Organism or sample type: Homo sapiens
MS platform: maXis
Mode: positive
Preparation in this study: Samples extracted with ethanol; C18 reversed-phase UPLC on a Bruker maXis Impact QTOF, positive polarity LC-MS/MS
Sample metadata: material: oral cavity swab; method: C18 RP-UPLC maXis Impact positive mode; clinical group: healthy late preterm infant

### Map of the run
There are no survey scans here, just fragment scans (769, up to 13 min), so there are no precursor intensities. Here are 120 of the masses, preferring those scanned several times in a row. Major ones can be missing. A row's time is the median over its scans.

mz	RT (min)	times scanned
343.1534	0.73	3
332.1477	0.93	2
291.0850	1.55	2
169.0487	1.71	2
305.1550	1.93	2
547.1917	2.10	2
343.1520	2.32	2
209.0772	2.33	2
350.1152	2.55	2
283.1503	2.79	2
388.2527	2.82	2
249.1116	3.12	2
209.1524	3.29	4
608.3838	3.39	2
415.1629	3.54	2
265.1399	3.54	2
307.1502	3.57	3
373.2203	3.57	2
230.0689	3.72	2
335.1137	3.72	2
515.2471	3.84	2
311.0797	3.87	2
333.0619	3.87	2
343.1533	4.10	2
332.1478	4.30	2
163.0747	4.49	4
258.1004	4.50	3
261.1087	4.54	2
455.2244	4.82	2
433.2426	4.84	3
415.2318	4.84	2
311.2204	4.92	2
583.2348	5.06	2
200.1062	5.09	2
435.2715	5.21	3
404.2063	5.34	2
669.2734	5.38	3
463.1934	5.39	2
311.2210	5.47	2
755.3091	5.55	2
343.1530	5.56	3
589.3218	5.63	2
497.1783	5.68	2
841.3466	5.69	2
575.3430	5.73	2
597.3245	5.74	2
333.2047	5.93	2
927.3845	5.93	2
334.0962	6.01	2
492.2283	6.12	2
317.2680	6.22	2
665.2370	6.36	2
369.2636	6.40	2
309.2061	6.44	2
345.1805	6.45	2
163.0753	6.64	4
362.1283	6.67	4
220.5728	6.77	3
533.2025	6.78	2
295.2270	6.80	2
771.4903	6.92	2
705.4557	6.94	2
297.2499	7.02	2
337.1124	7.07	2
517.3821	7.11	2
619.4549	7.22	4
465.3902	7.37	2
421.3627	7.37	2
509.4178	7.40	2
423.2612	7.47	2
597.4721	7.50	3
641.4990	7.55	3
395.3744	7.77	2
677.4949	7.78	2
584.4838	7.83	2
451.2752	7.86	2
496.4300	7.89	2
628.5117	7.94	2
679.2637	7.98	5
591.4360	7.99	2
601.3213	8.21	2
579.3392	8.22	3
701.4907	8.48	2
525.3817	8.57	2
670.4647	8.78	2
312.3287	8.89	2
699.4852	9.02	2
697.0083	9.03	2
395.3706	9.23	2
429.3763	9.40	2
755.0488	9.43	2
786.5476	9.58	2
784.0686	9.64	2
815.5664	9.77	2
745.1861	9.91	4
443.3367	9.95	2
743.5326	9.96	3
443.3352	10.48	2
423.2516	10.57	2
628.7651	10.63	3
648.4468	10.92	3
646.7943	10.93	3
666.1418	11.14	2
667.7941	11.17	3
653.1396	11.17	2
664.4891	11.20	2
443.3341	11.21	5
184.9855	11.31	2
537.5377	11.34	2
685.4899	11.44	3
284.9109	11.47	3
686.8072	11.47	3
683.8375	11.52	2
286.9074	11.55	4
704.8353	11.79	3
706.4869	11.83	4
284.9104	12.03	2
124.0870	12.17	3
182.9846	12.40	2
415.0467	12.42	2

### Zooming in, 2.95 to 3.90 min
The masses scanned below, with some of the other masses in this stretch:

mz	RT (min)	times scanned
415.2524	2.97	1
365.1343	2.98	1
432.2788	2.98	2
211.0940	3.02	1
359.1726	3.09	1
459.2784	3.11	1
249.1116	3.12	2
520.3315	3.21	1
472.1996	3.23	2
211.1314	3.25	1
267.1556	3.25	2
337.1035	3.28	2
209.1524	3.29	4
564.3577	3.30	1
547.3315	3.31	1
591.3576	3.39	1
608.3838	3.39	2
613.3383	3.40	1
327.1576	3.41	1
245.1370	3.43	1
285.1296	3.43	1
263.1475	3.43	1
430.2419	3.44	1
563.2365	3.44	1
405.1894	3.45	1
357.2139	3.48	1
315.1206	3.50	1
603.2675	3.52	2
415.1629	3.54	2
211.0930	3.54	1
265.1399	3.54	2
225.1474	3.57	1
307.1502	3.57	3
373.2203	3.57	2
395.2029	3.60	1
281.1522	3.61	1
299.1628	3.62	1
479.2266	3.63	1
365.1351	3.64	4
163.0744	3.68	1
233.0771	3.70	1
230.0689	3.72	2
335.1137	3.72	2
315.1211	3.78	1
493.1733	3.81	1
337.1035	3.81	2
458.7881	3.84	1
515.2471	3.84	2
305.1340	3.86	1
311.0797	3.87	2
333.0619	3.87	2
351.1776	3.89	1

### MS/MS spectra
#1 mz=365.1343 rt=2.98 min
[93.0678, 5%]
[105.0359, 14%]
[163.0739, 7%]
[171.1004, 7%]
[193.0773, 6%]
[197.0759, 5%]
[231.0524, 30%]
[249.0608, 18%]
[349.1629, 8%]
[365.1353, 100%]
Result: The ion is C20H22NaO5+. Another ion of the same compound would help confirm this.

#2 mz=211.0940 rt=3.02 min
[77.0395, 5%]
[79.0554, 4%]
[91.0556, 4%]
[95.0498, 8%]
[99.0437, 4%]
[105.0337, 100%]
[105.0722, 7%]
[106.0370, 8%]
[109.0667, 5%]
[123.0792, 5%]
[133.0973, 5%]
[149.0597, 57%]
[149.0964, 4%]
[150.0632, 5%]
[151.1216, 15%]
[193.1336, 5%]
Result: Fragments: 149.0597 C9H9O2+, 123.0792 C8H11O+, 109.0667 C7H9O+, 105.0337 C7H5O+, 95.0498 C6H7O+, 77.0395 C6H5+. [M+H]+ of C11H14O4, probably 2-(2-Hydroxyethoxy)ethyl benzoate, O=C(OCCOCCO)c1ccccc1. Confidence 0.73.
Possible structures for C11H14O4 [M+H]+ (probability): 73% 2-(2-Hydroxyethoxy)ethyl benzoate, O=C(OCCOCCO)c1ccccc1; 27% something else

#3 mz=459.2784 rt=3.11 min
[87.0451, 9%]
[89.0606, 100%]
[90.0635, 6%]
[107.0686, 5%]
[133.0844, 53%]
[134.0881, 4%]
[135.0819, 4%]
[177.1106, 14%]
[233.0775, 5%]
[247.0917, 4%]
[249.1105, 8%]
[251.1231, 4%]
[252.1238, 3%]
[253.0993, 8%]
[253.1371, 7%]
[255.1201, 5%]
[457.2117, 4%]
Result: Assigned product ions: 177.1106 C8H17O4+, 133.0844 C6H13O3+, 89.0606 C4H9O2+. [M+H]+ of C20H42O11, probably decaethylene glycol, OCCOCCOCCOCCOCCOCCOCCOCCOCCOCCO. Confidence 0.88.
Possible structures for C20H42O11 [M+H]+ (probability): 88% decaethylene glycol, OCCOCCOCCOCCOCCOCCOCCOCCOCCOCCO; 12% something else

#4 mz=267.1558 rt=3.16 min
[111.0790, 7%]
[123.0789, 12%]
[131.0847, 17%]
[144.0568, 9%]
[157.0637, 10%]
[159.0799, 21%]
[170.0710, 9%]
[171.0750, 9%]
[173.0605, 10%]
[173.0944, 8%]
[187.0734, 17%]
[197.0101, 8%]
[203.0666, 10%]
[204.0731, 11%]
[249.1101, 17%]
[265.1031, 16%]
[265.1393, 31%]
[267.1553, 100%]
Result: Unassigned.

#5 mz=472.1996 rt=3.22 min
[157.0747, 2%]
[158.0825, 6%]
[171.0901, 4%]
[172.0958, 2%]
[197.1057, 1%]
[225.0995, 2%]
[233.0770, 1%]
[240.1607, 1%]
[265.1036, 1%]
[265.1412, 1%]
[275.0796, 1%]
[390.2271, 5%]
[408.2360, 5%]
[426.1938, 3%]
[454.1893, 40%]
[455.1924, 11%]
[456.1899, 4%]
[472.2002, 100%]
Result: Precursor loses H2O to 454.1893. Tentative formulas, best first: C25H31ClN3O4+ 0.19.

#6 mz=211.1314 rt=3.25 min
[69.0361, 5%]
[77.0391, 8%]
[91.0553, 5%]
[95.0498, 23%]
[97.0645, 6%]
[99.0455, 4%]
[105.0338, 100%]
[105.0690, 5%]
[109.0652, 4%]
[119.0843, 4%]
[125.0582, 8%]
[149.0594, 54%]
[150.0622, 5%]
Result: C12H19O3+; most likely C12H18O3 as [M+H]+. No structure assigned. A better scan would help confirm this. Confidence 0.77.

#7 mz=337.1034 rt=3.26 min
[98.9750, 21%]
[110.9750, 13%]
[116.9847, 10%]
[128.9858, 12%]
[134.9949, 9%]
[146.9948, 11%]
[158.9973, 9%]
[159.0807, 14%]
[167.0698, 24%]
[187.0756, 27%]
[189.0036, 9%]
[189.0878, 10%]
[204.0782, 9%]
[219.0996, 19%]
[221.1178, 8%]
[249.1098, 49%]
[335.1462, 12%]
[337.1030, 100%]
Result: Ion formula probably C20H17O5+. Possibly formed in the source.

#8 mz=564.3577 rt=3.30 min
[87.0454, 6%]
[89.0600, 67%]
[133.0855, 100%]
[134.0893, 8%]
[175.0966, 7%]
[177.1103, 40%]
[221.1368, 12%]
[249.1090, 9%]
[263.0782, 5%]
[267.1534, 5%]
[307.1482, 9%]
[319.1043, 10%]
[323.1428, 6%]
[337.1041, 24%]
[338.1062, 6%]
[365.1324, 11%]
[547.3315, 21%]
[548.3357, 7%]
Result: Assigned product ions: 133.0855 C6H13O3+, 89.0600 C4H9O2+. Level 3: C24H50O13 | [M+NH4]+ | dodecaethylene glycol or isomer | OCCOCCOCCOCCOCCOCCOCCOCCOCCOCCOCCOCCO

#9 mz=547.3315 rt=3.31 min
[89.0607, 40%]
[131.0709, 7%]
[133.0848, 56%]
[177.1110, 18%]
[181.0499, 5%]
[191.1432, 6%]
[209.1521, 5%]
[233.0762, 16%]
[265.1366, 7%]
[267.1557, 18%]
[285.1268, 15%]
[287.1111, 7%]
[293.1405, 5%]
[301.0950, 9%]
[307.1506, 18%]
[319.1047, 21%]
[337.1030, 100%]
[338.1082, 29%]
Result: Elutes with scan 8, and together they fit one molecule, C24H50O13, as [M+NH4]+ there and [M+H]+ here. So this ion is probably C24H51O13+.

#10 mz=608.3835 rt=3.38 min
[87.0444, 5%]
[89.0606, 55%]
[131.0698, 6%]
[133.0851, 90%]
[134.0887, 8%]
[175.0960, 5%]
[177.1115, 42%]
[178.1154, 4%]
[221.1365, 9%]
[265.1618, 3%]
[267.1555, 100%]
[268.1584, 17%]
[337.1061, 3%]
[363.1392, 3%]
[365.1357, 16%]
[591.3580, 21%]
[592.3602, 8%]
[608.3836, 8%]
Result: Precursor loses NH3 to 591.3580. Assigned ions: 591.3580 C26H55O14+, 221.1365 C10H21O5+, 177.1115 C8H17O4+, 133.0851 C6H13O3+, 131.0698 C6H11O3+, 89.0606 C4H9O2+. The ion is C26H58NO14+. Confidence 1.00.

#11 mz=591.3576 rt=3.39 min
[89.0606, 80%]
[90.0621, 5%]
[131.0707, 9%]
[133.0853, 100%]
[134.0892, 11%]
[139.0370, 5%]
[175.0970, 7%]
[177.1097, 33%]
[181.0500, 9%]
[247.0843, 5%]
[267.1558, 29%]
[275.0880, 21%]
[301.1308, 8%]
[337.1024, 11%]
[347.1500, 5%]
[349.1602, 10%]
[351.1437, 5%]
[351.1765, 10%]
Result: Assigned product ions: 133.0853 C6H13O3+, 89.0606 C4H9O2+. [M+H]+ of C26H54O14, probably HO-PEG13-OH, OCCOCCOCCOCCOCCOCCOCCOCCOCCOCCOCCOCCOCCO. Confidence 0.76.
Possible structures for C26H54O14 [M+H]+ (probability): 76% HO-PEG13-OH, OCCOCCOCCOCCOCCOCCOCCOCCOCCOCCOCCOCCOCCO; 24% something else

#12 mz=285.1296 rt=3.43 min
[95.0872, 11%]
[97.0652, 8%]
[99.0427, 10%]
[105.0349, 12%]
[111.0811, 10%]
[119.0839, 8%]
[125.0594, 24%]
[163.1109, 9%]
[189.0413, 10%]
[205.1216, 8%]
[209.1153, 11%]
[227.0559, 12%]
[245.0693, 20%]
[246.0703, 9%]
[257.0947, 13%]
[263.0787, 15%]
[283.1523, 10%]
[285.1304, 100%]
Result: Likely the lipid MG 9:1;O2 (C12H22O6, [M+Na]+). Another ion of the same compound would help confirm this. Confidence 0.73.

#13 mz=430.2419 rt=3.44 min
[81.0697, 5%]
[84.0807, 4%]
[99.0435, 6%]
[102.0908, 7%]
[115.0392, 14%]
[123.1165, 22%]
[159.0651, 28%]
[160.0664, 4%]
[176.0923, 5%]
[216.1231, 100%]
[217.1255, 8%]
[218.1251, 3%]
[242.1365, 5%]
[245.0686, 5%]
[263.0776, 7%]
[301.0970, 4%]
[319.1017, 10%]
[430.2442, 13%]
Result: Peaks explained: 216.1231 C10H18NO4+, 159.0651 C7H11O4+. [M+H]+ of C21H35NO8, probably COC(=O)CCC(=O)OCCN1C(C)(C)CC(OC(=O)CCC(=O)OC)CC1(C)C. Confidence 0.77.
Possible structures for C21H35NO8 [M+H]+ (probability): 77% COC(=O)CCC(=O)OCCN1C(C)(C)CC(OC(=O)CCC(=O)OC)CC1(C)C; 23% something else

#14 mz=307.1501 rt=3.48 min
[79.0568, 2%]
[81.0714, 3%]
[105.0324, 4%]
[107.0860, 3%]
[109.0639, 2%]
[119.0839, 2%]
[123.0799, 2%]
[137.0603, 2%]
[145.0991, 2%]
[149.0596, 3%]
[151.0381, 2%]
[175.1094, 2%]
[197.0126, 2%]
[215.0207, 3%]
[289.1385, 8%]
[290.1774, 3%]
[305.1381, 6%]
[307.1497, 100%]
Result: Precursor loses H2O to 289.1385, C5H8O4 to 175.1094, C6H10O5 to 145.0991. Fragments: 289.1385 C15H22NaO4+, 149.0596 C9H9O2+, 137.0603 C8H9O2+, 123.0799 C8H11O+, 107.0860 C8H11+, 81.0714 C6H9+. Ion formula probably C15H24NaO5+. Confidence 0.55.

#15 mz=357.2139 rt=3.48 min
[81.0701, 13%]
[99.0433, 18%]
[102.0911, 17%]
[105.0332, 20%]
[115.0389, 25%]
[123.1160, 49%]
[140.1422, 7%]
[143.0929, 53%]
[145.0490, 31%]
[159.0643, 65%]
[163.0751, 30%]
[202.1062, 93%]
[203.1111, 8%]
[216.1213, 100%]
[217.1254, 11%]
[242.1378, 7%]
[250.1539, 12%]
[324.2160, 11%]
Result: Reads as magnesium adduct ion (MgC17H34N2O2Cl+). Confidence 0.51.

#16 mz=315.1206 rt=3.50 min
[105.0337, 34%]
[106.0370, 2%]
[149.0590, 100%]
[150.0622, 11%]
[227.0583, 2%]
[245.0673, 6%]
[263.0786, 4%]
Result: Tentatively Diethylene glycol dibenzoate, O=C(OCCOCCOC(=O)c1ccccc1)c1ccccc1 (C18H18O5, [M+H]+). A better scan would help confirm this. Confidence 0.67.
Possible structures for C18H18O5 [M+H]+ (probability): 67% Diethylene glycol dibenzoate, O=C(OCCOCCOC(=O)c1ccccc1)c1ccccc1; 33% something else

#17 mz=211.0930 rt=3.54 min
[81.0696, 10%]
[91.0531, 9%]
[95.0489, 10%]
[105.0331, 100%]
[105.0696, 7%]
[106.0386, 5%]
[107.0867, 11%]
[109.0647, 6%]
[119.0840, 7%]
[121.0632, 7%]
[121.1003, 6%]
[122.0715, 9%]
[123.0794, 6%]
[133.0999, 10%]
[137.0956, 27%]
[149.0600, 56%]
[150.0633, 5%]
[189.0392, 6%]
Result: Tentatively Azelaic acid, O=C(O)CCCCCCCC(=O)O (C9H16O4, [M+Na]+). Another ion of the same compound would help confirm this. Confidence 0.64.

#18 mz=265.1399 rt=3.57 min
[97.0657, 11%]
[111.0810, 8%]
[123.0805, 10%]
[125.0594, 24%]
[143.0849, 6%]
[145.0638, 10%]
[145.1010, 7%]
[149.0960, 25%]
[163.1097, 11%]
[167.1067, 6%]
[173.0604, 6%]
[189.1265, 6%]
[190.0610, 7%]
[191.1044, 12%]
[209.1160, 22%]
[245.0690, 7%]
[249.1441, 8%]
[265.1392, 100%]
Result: Fragments: 149.0960 C10H13O+, 125.0594 C7H9O2+. C13H22NaO4+; most likely C13H22O4 as [M+Na]+. No structure assigned. Confidence 0.88.

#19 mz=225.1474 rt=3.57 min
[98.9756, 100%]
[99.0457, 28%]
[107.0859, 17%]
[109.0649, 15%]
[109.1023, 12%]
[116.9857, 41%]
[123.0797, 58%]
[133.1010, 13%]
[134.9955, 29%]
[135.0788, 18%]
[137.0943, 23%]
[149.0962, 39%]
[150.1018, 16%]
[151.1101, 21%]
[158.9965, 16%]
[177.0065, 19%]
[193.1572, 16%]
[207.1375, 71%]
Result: Precursor loses H2O to 207.1375. C13H21O3+; most likely C13H20O3 as [M+H]+. No structure assigned. A better scan would help confirm this. Confidence 0.89.

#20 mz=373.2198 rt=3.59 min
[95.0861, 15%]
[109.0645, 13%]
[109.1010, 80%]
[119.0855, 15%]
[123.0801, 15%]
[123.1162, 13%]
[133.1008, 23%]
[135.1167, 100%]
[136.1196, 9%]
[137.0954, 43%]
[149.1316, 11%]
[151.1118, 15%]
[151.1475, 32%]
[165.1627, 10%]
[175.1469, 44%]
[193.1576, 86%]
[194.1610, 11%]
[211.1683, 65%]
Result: Precursor loses C6H10O5 to 211.1683, C6H12O6 to 193.1576. Assigned product ions: 211.1683 C13H23O2+, 193.1576 C13H21O+, 135.1167 C10H15+, 109.1010 C8H13+. C19H33O7+; most likely C19H32O7 as [M+H]+. No structure assigned. Confidence 0.97. Class: Fatty Acyls.
Possible structures for C19H32O7 [M+H]+ (probability): 12% CC1=CC(=O)CC(C)(C)C1CCC(C)OC1OC(CO)C(O)C(O)C1O; 88% something else

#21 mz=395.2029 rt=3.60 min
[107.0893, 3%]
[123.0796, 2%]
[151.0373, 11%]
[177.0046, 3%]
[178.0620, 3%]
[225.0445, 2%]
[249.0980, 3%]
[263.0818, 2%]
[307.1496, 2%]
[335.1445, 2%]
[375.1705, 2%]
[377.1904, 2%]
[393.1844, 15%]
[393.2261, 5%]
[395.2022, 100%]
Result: Comes out with scan 20, and the two masses fit one molecule, C19H32O7, as [M+H]+ there and [M+Na]+ here. The ion is then C19H32NaO7+.

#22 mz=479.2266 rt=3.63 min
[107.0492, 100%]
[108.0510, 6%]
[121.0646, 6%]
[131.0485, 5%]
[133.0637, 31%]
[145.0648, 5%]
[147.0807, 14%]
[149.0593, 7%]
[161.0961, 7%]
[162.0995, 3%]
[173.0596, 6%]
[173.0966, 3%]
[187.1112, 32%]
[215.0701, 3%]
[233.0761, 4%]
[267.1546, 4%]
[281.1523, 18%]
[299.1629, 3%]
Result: Assigned product ions: 281.1523 C19H21O2+, 187.1112 C13H15O+, 133.0637 C9H9O+, 107.0492 C7H7O+. C25H35O9+; most likely C25H34O9 as [M+H]+. No structure assigned. Confidence 0.99.
Possible structures for C25H34O9 [M+H]+ (probability): 23% OCC1OC(OC(CCc2ccc(O)cc2)CC(O)CCc2ccc(O)cc2)C(O)C(O)C1O; 77% something else

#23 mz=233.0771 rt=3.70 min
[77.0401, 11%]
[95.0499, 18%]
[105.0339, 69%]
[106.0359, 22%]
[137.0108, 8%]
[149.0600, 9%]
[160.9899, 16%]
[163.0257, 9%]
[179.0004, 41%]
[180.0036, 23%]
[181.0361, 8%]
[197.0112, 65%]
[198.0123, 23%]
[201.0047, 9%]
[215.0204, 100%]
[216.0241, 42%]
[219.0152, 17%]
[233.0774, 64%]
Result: The ion is C11H14NaO4+. Another ion of the same compound would help confirm this. Much of the strong signal is not assigned to this ion.

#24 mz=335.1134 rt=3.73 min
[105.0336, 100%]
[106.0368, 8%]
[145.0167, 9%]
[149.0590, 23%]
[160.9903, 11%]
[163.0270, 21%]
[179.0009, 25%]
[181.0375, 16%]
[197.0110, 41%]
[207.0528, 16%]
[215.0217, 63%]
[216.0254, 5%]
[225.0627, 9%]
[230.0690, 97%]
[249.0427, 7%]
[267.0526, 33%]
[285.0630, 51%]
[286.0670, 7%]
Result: Likely metal adduct ion. Confidence 0.66.

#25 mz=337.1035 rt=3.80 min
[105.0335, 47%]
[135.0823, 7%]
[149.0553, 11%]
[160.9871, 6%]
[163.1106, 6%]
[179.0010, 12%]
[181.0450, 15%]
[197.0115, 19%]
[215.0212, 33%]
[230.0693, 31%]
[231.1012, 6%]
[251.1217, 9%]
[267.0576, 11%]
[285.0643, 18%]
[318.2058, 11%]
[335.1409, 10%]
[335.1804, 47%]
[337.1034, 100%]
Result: Ion formula probably C18H18NaO5+. A better scan would help confirm this.

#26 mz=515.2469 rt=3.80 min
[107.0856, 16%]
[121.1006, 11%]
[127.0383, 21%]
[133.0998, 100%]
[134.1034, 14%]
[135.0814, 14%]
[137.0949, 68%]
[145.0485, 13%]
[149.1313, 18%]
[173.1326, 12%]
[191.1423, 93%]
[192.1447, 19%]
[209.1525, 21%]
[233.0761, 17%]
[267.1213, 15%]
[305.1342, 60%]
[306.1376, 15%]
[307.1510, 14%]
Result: Precursor loses C12H20O10 to 191.1423. Fragment formulas: 191.1423 C13H19O+, 137.0949 C9H13O+, 133.0998 C10H13+, 127.0383 C6H7O3+. C25H39O11+; most likely C25H38O11 as [M+H]+. No structure assigned. Confidence 0.84.

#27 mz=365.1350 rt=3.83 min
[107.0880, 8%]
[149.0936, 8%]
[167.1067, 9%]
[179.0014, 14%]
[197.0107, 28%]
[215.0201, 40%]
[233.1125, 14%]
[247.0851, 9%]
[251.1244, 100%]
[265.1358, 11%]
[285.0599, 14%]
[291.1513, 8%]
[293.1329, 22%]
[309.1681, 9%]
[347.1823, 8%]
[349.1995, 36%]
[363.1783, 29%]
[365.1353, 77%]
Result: Ion formula probably C20H22NaO5+. A better scan would help confirm this.

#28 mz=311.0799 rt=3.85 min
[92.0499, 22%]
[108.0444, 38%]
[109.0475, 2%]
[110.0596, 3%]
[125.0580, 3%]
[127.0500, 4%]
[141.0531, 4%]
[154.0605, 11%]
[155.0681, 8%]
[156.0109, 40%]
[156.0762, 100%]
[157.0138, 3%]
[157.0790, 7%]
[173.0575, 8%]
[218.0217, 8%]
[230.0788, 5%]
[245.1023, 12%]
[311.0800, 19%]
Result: Fragments: 156.0762 C6H10N3O2+, 156.0109 C6H6NO2S+. [M+H]+ of C12H14N4O4S, probably Sulfadimethoxine, COc1cc(NS(=O)(=O)c2ccc(N)cc2)nc(OC)n1. Confidence 0.79. Class: Benzene and substituted derivatives.
Possible structures for C12H14N4O4S [M+H]+ (probability): 79% Sulfadimethoxine, COc1cc(NS(=O)(=O)c2ccc(N)cc2)nc(OC)n1; 9% sulphamoprine, COc1cc(OC)nc(NS(=O)(=O)c2ccc(N)cc2)n1; 5% Sulfadoxine, COc1ncnc(NS(=O)(=O)c2ccc(N)cc2)c1OC; 7% something else

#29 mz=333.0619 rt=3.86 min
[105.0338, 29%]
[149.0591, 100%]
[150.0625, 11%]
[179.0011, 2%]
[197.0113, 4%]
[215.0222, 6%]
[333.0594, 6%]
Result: Comes out with scan 28, and the two masses fit one molecule, C12H14N4O4S, as [M+H]+ there and [M+Na]+ here. [M+Na]+ of C12H14N4O4S, probably Sulfadimethoxine, COc1cc(NS(=O)(=O)c2ccc(N)cc2)nc(OC)n1. Another ion of the same compound would help confirm this. Confidence 0.74.

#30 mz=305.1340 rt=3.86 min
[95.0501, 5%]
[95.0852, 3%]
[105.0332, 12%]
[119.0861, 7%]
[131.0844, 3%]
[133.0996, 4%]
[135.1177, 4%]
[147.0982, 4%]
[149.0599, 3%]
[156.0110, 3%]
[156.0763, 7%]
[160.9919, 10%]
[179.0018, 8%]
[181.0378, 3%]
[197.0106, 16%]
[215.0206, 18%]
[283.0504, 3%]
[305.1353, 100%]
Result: Ion formula probably C15H22NaO5+. A better scan would help confirm this.

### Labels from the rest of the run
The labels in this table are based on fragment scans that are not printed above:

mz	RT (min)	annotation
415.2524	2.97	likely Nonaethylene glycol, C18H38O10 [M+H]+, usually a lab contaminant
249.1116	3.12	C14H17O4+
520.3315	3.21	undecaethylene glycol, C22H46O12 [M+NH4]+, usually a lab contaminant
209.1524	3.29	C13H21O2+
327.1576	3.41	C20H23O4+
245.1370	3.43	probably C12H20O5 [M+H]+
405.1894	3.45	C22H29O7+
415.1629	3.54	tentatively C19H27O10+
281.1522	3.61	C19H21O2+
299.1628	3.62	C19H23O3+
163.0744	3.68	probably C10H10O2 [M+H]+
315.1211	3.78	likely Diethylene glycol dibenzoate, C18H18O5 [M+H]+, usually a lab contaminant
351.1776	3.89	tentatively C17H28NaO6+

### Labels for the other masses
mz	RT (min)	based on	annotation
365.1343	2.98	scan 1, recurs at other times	probably C20H22NaO5+ (perhaps background, or a peak's tail)
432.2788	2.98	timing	probably [M+NH4]+ of the molecule that gives 415.2524 (likely Nonaethylene glycol), usually a lab contaminant
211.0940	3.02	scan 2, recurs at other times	likely 2-(2-Hydroxyethoxy)ethyl benzoate, C11H14O4 [M+H]+, usually a lab contaminant (perhaps background, or a peak's tail)
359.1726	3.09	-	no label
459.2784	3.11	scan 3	likely decaethylene glycol, C20H42O11 [M+H]+, usually a lab contaminant
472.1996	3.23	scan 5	no label
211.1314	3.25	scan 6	probably C12H18O3 [M+H]+
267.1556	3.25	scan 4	no label
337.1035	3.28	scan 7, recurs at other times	tentatively C20H17O5+ (perhaps background, or a peak's tail)
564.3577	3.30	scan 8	tentatively dodecaethylene glycol or an isomer, C24H50O13 [M+NH4]+, usually a lab contaminant
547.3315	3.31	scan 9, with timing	probably [M+H]+ of the molecule that gives 564.3577 (tentatively dodecaethylene glycol or an isomer), usually a lab contaminant
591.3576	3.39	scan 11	likely HO-PEG13-OH, C26H54O14 [M+H]+, usually a lab contaminant
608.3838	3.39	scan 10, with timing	probably [M+NH4]+ of the molecule that gives 591.3576 (likely HO-PEG13-OH), usually a lab contaminant
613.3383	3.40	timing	probably [M+Na]+ of the molecule that gives 591.3576 (likely HO-PEG13-OH), usually a lab contaminant
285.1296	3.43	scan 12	likely MG 9:1;O2, C12H22O6 [M+Na]+
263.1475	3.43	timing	probably [M+H]+ of the molecule that gives 285.1296 (likely MG 9:1;O2)
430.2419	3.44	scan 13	likely COC(=O)CCC(=O)OCCN1C(C)(C)CC(OC(=O)CCC(=O)OC)CC1(C)C, C21H35NO8 [M+H]+, usually a lab contaminant
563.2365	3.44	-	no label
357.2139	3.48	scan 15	probably a magnesium adduct ion
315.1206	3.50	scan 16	tentatively Diethylene glycol dibenzoate, C18H18O5 [M+H]+, usually a lab contaminant
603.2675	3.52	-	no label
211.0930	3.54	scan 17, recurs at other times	tentatively Azelaic acid, C9H16O4 [M+Na]+ (perhaps background, or a peak's tail)
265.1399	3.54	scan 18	probably C13H22O4 [M+Na]+
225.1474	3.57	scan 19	probably C13H20O3 [M+H]+
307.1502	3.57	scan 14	tentatively C15H24NaO5+
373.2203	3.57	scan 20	probably C19H32O7 [M+H]+
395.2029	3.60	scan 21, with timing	probably [M+Na]+ of the molecule that gives 373.2203 (C19H32O7)
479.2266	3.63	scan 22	probably C25H34O9 [M+H]+
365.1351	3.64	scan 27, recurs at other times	tentatively C20H22NaO5+ (perhaps background, or a peak's tail)
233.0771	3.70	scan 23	probably C11H14NaO4+ (the spectrum may be mixed)
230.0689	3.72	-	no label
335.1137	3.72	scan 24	probably a metal adduct ion
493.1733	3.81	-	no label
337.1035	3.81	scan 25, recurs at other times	tentatively C18H18NaO5+ (perhaps background, or a peak's tail)
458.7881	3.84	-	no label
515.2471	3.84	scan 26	probably C25H38O11 [M+H]+
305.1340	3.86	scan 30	tentatively C15H22NaO5+
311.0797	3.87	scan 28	likely Sulfadimethoxine, C12H14N4O4S [M+H]+, often an added standard
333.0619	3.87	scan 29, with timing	probably [M+Na]+ of the molecule that gives 311.0797 (likely Sulfadimethoxine), often an added standard

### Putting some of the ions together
- At 2.97 min, 2 masses probably come from one molecule, likely Nonaethylene glycol (C18H38O10), usually a lab contaminant: 415.2524 [M+H]+ and 432.2788 [M+NH4]+.
- At 3.30 min, 2 masses probably come from one molecule, tentatively dodecaethylene glycol or an isomer (C24H50O13), usually a lab contaminant: 564.3577 [M+NH4]+ and 547.3315 [M+H]+.
- At 3.39 min, 3 masses probably come from one molecule, likely HO-PEG13-OH (C26H54O14), usually a lab contaminant: 591.3576 [M+H]+, 613.3383 [M+Na]+ and 608.3838 [M+NH4]+.
- At 3.43 min, 2 masses probably come from one molecule, likely MG 9:1;O2 (C12H22O6): 285.1296 [M+Na]+ and 263.1475 [M+H]+.
- At 3.57 min, 2 masses probably come from one molecule, C19H32O7: 373.2203 [M+H]+ and 395.2029 [M+Na]+.
- At 3.87 min, 2 masses probably come from one molecule, likely Sulfadimethoxine (C12H14N4O4S), often an added standard: 311.0797 [M+H]+ and 333.0619 [M+Na]+.